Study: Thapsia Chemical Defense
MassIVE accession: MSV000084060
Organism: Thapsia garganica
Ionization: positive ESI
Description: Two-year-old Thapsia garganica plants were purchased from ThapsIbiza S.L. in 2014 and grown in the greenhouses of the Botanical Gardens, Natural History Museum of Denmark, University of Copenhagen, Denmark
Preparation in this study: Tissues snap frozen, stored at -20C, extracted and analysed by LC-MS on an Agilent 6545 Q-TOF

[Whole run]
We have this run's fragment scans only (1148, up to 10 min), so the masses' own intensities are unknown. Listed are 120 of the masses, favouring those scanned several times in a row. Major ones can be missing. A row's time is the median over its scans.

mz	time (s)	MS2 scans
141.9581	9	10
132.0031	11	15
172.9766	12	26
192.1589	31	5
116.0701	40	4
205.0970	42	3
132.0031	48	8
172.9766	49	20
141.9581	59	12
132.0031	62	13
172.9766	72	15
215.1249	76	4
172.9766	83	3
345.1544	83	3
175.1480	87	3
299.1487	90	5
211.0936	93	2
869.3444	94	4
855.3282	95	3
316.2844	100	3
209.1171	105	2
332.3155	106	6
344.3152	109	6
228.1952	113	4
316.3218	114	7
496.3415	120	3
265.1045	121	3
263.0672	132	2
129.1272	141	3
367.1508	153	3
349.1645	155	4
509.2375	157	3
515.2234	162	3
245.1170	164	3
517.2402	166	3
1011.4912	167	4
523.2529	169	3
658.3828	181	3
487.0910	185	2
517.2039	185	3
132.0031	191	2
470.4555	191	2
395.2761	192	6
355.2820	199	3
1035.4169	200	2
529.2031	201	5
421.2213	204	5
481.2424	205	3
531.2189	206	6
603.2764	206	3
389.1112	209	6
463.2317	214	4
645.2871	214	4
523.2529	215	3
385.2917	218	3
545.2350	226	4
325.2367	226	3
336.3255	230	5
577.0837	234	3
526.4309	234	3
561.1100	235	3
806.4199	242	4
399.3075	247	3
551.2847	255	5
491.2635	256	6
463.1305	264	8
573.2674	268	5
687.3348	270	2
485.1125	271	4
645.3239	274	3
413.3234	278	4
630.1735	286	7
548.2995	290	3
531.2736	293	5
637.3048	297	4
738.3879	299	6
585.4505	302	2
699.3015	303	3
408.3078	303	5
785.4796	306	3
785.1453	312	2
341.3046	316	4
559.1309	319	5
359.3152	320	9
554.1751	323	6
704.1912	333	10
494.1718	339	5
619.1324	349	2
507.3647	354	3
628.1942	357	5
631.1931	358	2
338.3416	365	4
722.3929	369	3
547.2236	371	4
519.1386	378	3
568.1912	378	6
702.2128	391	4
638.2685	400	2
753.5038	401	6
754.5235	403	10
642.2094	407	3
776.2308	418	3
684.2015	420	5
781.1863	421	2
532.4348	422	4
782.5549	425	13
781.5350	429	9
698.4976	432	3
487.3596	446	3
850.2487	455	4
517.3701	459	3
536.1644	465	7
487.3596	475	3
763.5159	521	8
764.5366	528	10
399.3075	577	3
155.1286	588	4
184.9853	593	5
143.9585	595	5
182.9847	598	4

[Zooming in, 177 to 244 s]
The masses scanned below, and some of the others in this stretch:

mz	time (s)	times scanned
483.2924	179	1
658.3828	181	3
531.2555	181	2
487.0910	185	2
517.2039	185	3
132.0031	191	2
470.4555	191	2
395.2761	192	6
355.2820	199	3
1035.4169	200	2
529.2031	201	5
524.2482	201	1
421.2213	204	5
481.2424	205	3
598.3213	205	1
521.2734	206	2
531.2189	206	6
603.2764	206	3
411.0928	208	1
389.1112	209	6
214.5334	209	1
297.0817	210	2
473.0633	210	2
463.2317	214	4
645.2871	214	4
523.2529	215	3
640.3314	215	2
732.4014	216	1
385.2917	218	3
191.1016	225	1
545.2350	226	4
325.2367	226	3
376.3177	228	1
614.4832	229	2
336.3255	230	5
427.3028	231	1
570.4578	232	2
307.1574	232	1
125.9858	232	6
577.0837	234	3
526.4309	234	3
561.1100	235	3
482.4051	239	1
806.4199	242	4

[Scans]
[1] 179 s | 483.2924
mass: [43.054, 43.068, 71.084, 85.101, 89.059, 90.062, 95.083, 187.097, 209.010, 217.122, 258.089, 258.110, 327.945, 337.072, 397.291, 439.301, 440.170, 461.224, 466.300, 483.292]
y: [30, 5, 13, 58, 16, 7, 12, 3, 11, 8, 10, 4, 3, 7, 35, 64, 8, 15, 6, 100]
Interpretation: Neutral losses: CO2 to 439.301, C3H2O3 to 397.291. By mass alone: 89.059 C4H9O2+, 85.101 C6H13+, 43.054 C3H7+. Possible markers: 89.059 (polyethylene glycol unit).

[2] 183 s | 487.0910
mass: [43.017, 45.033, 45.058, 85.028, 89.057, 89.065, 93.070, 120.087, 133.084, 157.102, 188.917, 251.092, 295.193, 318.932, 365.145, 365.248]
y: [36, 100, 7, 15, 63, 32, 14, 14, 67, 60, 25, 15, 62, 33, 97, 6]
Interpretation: By mass alone: 93.070 C7H9+, 85.028 C4H5O2+, 45.033 C2H5O+, 43.017 C2H3O+.

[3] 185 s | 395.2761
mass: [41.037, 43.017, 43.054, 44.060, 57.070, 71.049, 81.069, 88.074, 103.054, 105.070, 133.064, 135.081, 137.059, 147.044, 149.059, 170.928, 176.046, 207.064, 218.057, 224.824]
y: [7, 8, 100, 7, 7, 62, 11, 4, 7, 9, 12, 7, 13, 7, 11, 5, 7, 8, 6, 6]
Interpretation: Tentative formulas, best first: C23H39O5+ 0.20. By mass alone: 105.070 C8H9+, 103.054 C8H7+, 57.070 C4H9+, 43.054 C3H7+, 43.017 C2H3O+.

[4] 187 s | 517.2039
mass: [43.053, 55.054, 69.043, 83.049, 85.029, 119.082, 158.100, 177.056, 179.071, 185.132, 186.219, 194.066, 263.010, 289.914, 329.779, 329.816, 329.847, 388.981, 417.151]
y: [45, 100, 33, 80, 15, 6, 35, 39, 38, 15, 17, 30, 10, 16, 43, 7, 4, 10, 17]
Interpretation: Best ion formula, uncertain: C25H34NaO10+. Estimated probability 0.57.
Peak assignments: 43.053 C3H7+; 55.054 C4H7+; 83.049 C5H7O+; 85.029 C4H5O2+; 179.071 C10H11O3+; 185.132 C14H17+

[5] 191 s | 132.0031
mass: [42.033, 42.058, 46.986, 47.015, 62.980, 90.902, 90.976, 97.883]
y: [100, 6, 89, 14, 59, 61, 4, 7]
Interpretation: Reads as inorganic or metal-containing ion. Estimated probability 0.80.

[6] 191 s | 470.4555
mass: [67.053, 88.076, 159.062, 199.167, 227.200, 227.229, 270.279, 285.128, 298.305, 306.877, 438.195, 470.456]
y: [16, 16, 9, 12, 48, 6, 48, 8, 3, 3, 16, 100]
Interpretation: Best ion formula, uncertain: C29H60NO3+. Estimated probability 0.70.
Peak assignments: 67.053 C5H7+; 88.076 C4H10NO+; 199.167 C12H23O2+; 227.200 C14H27O2+; 270.279 C17H36NO+; 470.456 C29H60NO3+ (precursor)

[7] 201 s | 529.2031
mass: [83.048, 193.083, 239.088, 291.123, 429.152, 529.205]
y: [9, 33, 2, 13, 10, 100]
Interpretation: [M+Na]+ of C26H34O10, probably Neohelmanthicin A, CC=C(C)C(=O)OC(c1cc(OC)c2c(c1)OCO2)C(C)OC(=O)C(C)(O)C(C)OC(=O)C(C)=CC. Estimated probability 0.73.
Peak assignments: 83.048 C5H7O+ (piece *C(=O)C(C)=CC); 193.083 C9H14NaO3+; 239.088 C10H16NaO5+; 291.123 C16H19O5+ (piece *C(C)C(OC(=O)C(C)=CC)c1cc(OC)c2c(c1)OCO2); 529.205 C26H34NaO10+ (precursor)
Ranked candidates for C26H34O10 [M+Na]+: Neohelmanthicin A, CC=C(C)C(=O)OC(c1cc(OC)c2c(c1)OCO2)C(C)OC(=O)C(C)(O)C(C)OC(=O)C(C)=CC, p=0.73; CC=C(C)C(=O)OC(c1cc(OC)c2c(c1)OCO2)C(C)OC(=O)C(C)(OC(=O)C(C)=CC)C(C)O, p=0.03; not listed, p=0.24

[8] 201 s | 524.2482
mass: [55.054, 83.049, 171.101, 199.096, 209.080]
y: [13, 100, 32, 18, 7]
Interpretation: Comes out with scan 7, and the two masses fit one molecule, C26H34O10, as [M+Na]+ there and [M+NH4]+ here. The ion is then C26H38NO10+.
Peak assignments: 55.054 C4H7+; 83.049 C5H7O+; 171.101 C9H15O3+; 199.096 C10H15O4+; 209.080 C11H13O4+
Ranked candidates for C26H34O10 [M+NH4]+: Neohelmanthicin A, CC=C(C)C(=O)OC(c1cc(OC)c2c(c1)OCO2)C(C)OC(=O)C(C)(O)C(C)OC(=O)C(C)=CC, p=0.42; not listed, p=0.58

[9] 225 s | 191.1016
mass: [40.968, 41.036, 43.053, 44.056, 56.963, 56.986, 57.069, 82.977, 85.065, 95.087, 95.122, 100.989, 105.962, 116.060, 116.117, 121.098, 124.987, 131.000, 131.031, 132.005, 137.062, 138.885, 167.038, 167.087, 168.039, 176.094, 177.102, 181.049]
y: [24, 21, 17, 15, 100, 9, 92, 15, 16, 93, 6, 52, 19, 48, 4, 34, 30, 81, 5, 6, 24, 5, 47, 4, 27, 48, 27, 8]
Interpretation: By mass alone: 57.069 C4H9+.

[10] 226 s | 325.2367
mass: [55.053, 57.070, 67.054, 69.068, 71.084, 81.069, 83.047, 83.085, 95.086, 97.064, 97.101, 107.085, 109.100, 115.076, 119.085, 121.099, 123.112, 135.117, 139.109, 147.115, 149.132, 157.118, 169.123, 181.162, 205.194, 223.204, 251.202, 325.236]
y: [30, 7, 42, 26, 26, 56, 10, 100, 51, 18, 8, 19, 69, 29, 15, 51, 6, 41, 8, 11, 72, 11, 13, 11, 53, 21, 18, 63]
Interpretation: Ion formula C19H33O4+; adduct and structure open. Estimated probability 0.99.
Peak assignments: 55.053 C4H7+; 57.070 C4H9+; 67.054 C5H7+; 71.084 C5H11+; 81.069 C6H9+; 83.085 C6H11+; 95.086 C7H11+; 97.064 C6H9O+; 97.101 C7H13+; 107.085 C8H11+; 109.100 C8H13+; 115.076 C6H11O2+; 119.085 C9H11+; 135.117 C10H15+; 149.132 C11H17+; 169.123 C10H17O2+; 205.194 C15H25+; 223.204 C15H27O+; 325.236 C19H33O4+ (precursor)

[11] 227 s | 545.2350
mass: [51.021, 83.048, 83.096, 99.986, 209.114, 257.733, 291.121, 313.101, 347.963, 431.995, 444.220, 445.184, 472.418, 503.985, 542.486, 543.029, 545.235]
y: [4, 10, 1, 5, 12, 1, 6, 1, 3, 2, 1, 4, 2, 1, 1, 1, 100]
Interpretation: Best ion formula, uncertain: C27H38NaO10+. Estimated probability 0.79.
Peak assignments: 83.048 C5H7O+; 209.114 C10H18NaO3+; 545.235 C27H38NaO10+ (precursor)
Ranked candidates for C27H38O10 [M+Na]+: CC=C(C)C(=O)OC1C2C3(OC(C)=O)COC3CC(O)C2(C)C(=O)C(O)C2=C(C)C(O)CC1(O)C2(C)C, p=0.09; CC=C(C)C(=O)OC1OC2CC3(CO3)C13C(OC(C)=O)CC(CO)C(C)(C1CC4CCOC4O1)C3C2O (in silico), p=0.03; not listed, p=0.88

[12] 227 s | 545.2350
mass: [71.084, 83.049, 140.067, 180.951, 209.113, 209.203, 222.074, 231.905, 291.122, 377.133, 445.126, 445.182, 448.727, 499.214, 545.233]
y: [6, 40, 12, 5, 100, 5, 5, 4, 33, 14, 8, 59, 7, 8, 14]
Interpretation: [M+Na]+ of C27H38O10, probably Neohelmanthicin C, CC=C(C)C(=O)OC(c1cc(OC)c2c(c1)OCO2)C(C)OC(=O)C(C)(O)C(C)OC(=O)CCCCC. Estimated probability 0.70. Class: Benzodioxoles.
Peak assignments: 71.084 C5H11+ (piece *CCCCC); 83.049 C5H7O+ (piece *C(=O)C(C)=CC); 209.113 C10H18NaO3+; 291.122 C16H19O5+ (piece *C(C)C(OC(=O)C(C)=CC)c1cc(OC)c2c(c1)OCO2); 545.233 C27H38NaO10+ (precursor)
Ranked candidates for C27H38O10 [M+Na]+: Neohelmanthicin C, CC=C(C)C(=O)OC(c1cc(OC)c2c(c1)OCO2)C(C)OC(=O)C(C)(O)C(C)OC(=O)CCCCC, p=0.70; not listed, p=0.30

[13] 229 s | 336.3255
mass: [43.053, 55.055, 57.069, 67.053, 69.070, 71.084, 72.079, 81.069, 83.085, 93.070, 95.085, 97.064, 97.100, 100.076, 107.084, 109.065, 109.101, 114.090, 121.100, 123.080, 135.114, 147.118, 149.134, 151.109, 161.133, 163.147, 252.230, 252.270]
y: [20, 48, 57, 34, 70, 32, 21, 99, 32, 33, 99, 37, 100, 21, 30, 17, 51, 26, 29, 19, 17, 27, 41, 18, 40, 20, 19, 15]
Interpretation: Ion formula C22H42NO+; adduct and structure open. Estimated probability 0.99.
Peak assignments: 43.053 C3H7+; 55.055 C4H7+; 57.069 C4H9+; 67.053 C5H7+; 69.070 C5H9+; 71.084 C5H11+; 81.069 C6H9+; 83.085 C6H11+; 93.070 C7H9+; 95.085 C7H11+; 97.064 C6H9O+; 100.076 C5H10NO+; 107.084 C8H11+; 109.065 C7H9O+; 109.101 C8H13+; 114.090 C6H12NO+; 121.100 C9H13+; 123.080 C8H11O+; 161.133 C12H17+; 163.147 C12H19+; 252.230 C16H30NO+ (loss of C6H12)

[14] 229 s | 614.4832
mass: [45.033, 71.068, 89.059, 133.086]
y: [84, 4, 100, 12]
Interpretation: C31H68NO10+; most likely C31H64O10 as [M+NH4]+. No structure assigned. Estimated probability 0.81. Class: Organooxygen compounds.
Peak assignments: 45.033 C2H5O+; 89.059 C4H9O2+; 133.086 C6H13O3+
Ranked candidates for C31H64O10 [M+NH4]+: CCCCCCCCCCCCCOCCOCCOCCOCCOCCOCCOCCOCCOCCO, p=0.33; CC(C)CCCCCCCCCCOCCOCCOCCOCCOCCOCCOCCOCCOCCO, p=0.05; not listed, p=0.62

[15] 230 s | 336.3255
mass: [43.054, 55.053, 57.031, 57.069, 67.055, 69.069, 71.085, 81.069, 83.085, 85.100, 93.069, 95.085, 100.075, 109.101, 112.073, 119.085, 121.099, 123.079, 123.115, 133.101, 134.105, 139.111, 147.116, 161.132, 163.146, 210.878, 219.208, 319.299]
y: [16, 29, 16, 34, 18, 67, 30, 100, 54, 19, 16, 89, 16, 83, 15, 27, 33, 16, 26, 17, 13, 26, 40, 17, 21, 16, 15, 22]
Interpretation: Ion formula C22H42NO+; adduct and structure open. Estimated probability 0.97.
Peak assignments: 43.054 C3H7+; 55.053 C4H7+; 57.069 C4H9+; 67.055 C5H7+; 69.069 C5H9+; 71.085 C5H11+; 81.069 C6H9+; 83.085 C6H11+; 85.100 C6H13+; 93.069 C7H9+; 95.085 C7H11+; 100.075 C5H10NO+; 109.101 C8H13+; 119.085 C9H11+; 123.079 C8H11O+; 123.115 C9H15+; 133.101 C10H13+; 139.111 C9H15O+; 147.116 C11H15+; 161.132 C12H17+; 319.299 C22H39O+ (loss of NH3)

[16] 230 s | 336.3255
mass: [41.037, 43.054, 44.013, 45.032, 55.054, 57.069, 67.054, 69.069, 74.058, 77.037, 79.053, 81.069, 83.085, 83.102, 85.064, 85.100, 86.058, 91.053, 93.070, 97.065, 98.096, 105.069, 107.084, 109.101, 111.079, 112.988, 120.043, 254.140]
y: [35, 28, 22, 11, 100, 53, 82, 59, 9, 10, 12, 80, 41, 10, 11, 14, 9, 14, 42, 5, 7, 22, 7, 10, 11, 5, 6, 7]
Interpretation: C22H42NO+; most likely C22H41NO as [M+H]+. No structure assigned. Estimated probability 0.83.
Peak assignments: 43.054 C3H7+; 44.013 CH2NO+; 45.032 C2H5O+; 55.054 C4H7+; 57.069 C4H9+; 67.054 C5H7+; 69.069 C5H9+; 79.053 C6H7+; 81.069 C6H9+; 83.085 C6H11+; 85.064 C5H9O+; 91.053 C7H7+; 93.070 C7H9+; 97.065 C6H9O+; 98.096 C6H12N+; 105.069 C8H9+; 107.084 C8H11+; 109.101 C8H13+

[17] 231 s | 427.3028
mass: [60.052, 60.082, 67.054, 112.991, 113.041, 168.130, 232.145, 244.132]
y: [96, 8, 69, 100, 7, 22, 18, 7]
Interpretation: By mass alone: 67.054 C5H7+, 60.082 C3H10N+.

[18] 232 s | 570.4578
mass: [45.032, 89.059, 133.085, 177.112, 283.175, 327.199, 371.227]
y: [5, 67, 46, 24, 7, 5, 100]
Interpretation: C29H64NO9+; most likely C29H60O9 as [M+NH4]+. No structure assigned. Estimated probability 0.93.
Peak assignments: 45.032 C2H5O+; 89.059 C4H9O2+; 133.085 C6H13O3+; 177.112 C8H17O4+; 283.175 C12H27O7+; 327.199 C14H31O8+; 371.227 C16H35O9+
Ranked candidates for C29H60O9 [M+NH4]+: CCCCCCCCCCCC(C)OCCOCCOCCOCCOCCOCCOCCOCCO, p=0.23; CCCCCCCCCCCCCOCCOCCOCCOCCOCCOCCOCCOCCO, p=0.06; CCCCCCC(CCCCCC)OCCOCCOCCOCCOCCOCCOCCOCCO (in silico), p=0.03; not listed, p=0.68

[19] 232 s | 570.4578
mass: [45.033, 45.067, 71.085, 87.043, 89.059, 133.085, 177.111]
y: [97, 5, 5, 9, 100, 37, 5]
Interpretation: Best ion formula, uncertain: C29H64NO9+. Estimated probability 0.66. Class: Organooxygen compounds.
Peak assignments: 45.033 C2H5O+; 71.085 C5H11+; 89.059 C4H9O2+; 133.085 C6H13O3+; 177.111 C8H17O4+
Ranked candidates for C29H60O9 [M+NH4]+: CCCCCCCCCCCCCOCCOCCOCCOCCOCCOCCOCCOCCO, p=0.15; CC(C)CCCCCCCCCCOCCOCCOCCOCCOCCOCCOCCOCCO, p=0.03; not listed, p=0.82

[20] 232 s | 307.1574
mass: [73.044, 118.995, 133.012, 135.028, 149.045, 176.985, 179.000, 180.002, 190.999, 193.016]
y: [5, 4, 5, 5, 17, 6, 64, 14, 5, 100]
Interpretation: Tentative formulas, best first: C14H27O5S+ 0.28.

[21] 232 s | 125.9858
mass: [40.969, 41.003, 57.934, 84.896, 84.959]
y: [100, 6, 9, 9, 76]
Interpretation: Reads as inorganic or metal-containing ion. This scan alone may not settle the call. Estimated probability 0.76.

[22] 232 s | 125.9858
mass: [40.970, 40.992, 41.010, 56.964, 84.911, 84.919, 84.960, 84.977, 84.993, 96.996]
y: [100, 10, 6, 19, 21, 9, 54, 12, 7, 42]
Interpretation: Reads as inorganic or metal-containing ion. Estimated probability 0.80.

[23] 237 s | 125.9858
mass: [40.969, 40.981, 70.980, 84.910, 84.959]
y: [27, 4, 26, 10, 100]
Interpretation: Reads as inorganic or metal-containing ion. This scan alone may not settle the call. Estimated probability 0.68.

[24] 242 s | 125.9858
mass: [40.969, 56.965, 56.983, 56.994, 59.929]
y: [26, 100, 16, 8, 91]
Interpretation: Reads as inorganic or metal-containing ion. This scan alone may not settle the call. Estimated probability 0.72.

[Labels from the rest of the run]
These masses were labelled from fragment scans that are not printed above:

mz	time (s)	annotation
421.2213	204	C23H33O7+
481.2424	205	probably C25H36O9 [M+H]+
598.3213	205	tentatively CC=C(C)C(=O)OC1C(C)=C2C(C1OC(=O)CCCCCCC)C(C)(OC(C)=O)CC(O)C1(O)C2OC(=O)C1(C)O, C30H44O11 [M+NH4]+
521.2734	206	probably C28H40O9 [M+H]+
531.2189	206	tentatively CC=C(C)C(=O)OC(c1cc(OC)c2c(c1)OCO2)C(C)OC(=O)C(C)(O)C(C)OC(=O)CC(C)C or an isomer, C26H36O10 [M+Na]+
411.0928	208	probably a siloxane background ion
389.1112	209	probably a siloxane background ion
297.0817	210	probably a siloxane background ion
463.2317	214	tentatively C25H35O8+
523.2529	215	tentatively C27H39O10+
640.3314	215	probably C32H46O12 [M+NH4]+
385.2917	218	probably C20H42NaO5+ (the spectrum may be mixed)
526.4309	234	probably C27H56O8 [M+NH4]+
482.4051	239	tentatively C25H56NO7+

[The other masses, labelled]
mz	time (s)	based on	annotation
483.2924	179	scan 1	unlabelled
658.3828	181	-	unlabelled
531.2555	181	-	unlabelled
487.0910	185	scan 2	unlabelled
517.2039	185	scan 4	tentatively C25H34NaO10+
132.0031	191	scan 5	probably an inorganic or metal-containing ion
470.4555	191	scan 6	tentatively C29H60NO3+
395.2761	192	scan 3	unlabelled
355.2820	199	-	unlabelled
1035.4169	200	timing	probably [2M+Na]+ of the molecule that gives 529.2031 (likely Neohelmanthicin A)
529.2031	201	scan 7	likely Neohelmanthicin A, C26H34O10 [M+Na]+
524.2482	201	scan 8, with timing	probably [M+NH4]+ of the molecule that gives 529.2031 (likely Neohelmanthicin A)
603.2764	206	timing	probably [M+Na]+ of the molecule that gives 598.3213 (C30H44O11)
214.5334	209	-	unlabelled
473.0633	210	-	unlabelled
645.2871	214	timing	probably [M+Na]+ of the molecule that gives 640.3314 (C32H46O12)
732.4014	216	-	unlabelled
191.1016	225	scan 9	unlabelled
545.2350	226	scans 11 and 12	likely Neohelmanthicin C, C27H38O10 [M+Na]+
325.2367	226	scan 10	C19H33O4+
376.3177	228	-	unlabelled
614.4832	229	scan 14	probably C31H64O10 [M+NH4]+
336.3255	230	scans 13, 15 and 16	probably C22H41NO [M+H]+
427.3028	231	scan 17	unlabelled
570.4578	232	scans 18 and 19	probably C29H60O9 [M+NH4]+
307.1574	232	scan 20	unlabelled
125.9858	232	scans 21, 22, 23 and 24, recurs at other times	probably an inorganic or metal-containing ion (perhaps background, or a peak's tail)
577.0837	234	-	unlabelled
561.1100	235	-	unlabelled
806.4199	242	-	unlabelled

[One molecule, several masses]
- At 201 s, 3 masses probably come from one molecule, likely Neohelmanthicin A (C26H34O10): 529.2031 [M+Na]+, 524.2482 [M+NH4]+ and 1035.4169 [2M+Na]+.
- At 205 s, 2 masses probably come from one molecule, tentatively CC=C(C)C(=O)OC1C(C)=C2C(C1OC(=O)CCCCCCC)C(C)(OC(C)=O)CC(O)C1(O)C2OC(=O)C1(C)O (C30H44O11): 598.3213 [M+NH4]+ and 603.2764 [M+Na]+.
- At 215 s, 2 masses probably come from one molecule, C32H46O12: 640.3314 [M+NH4]+ and 645.2871 [M+Na]+.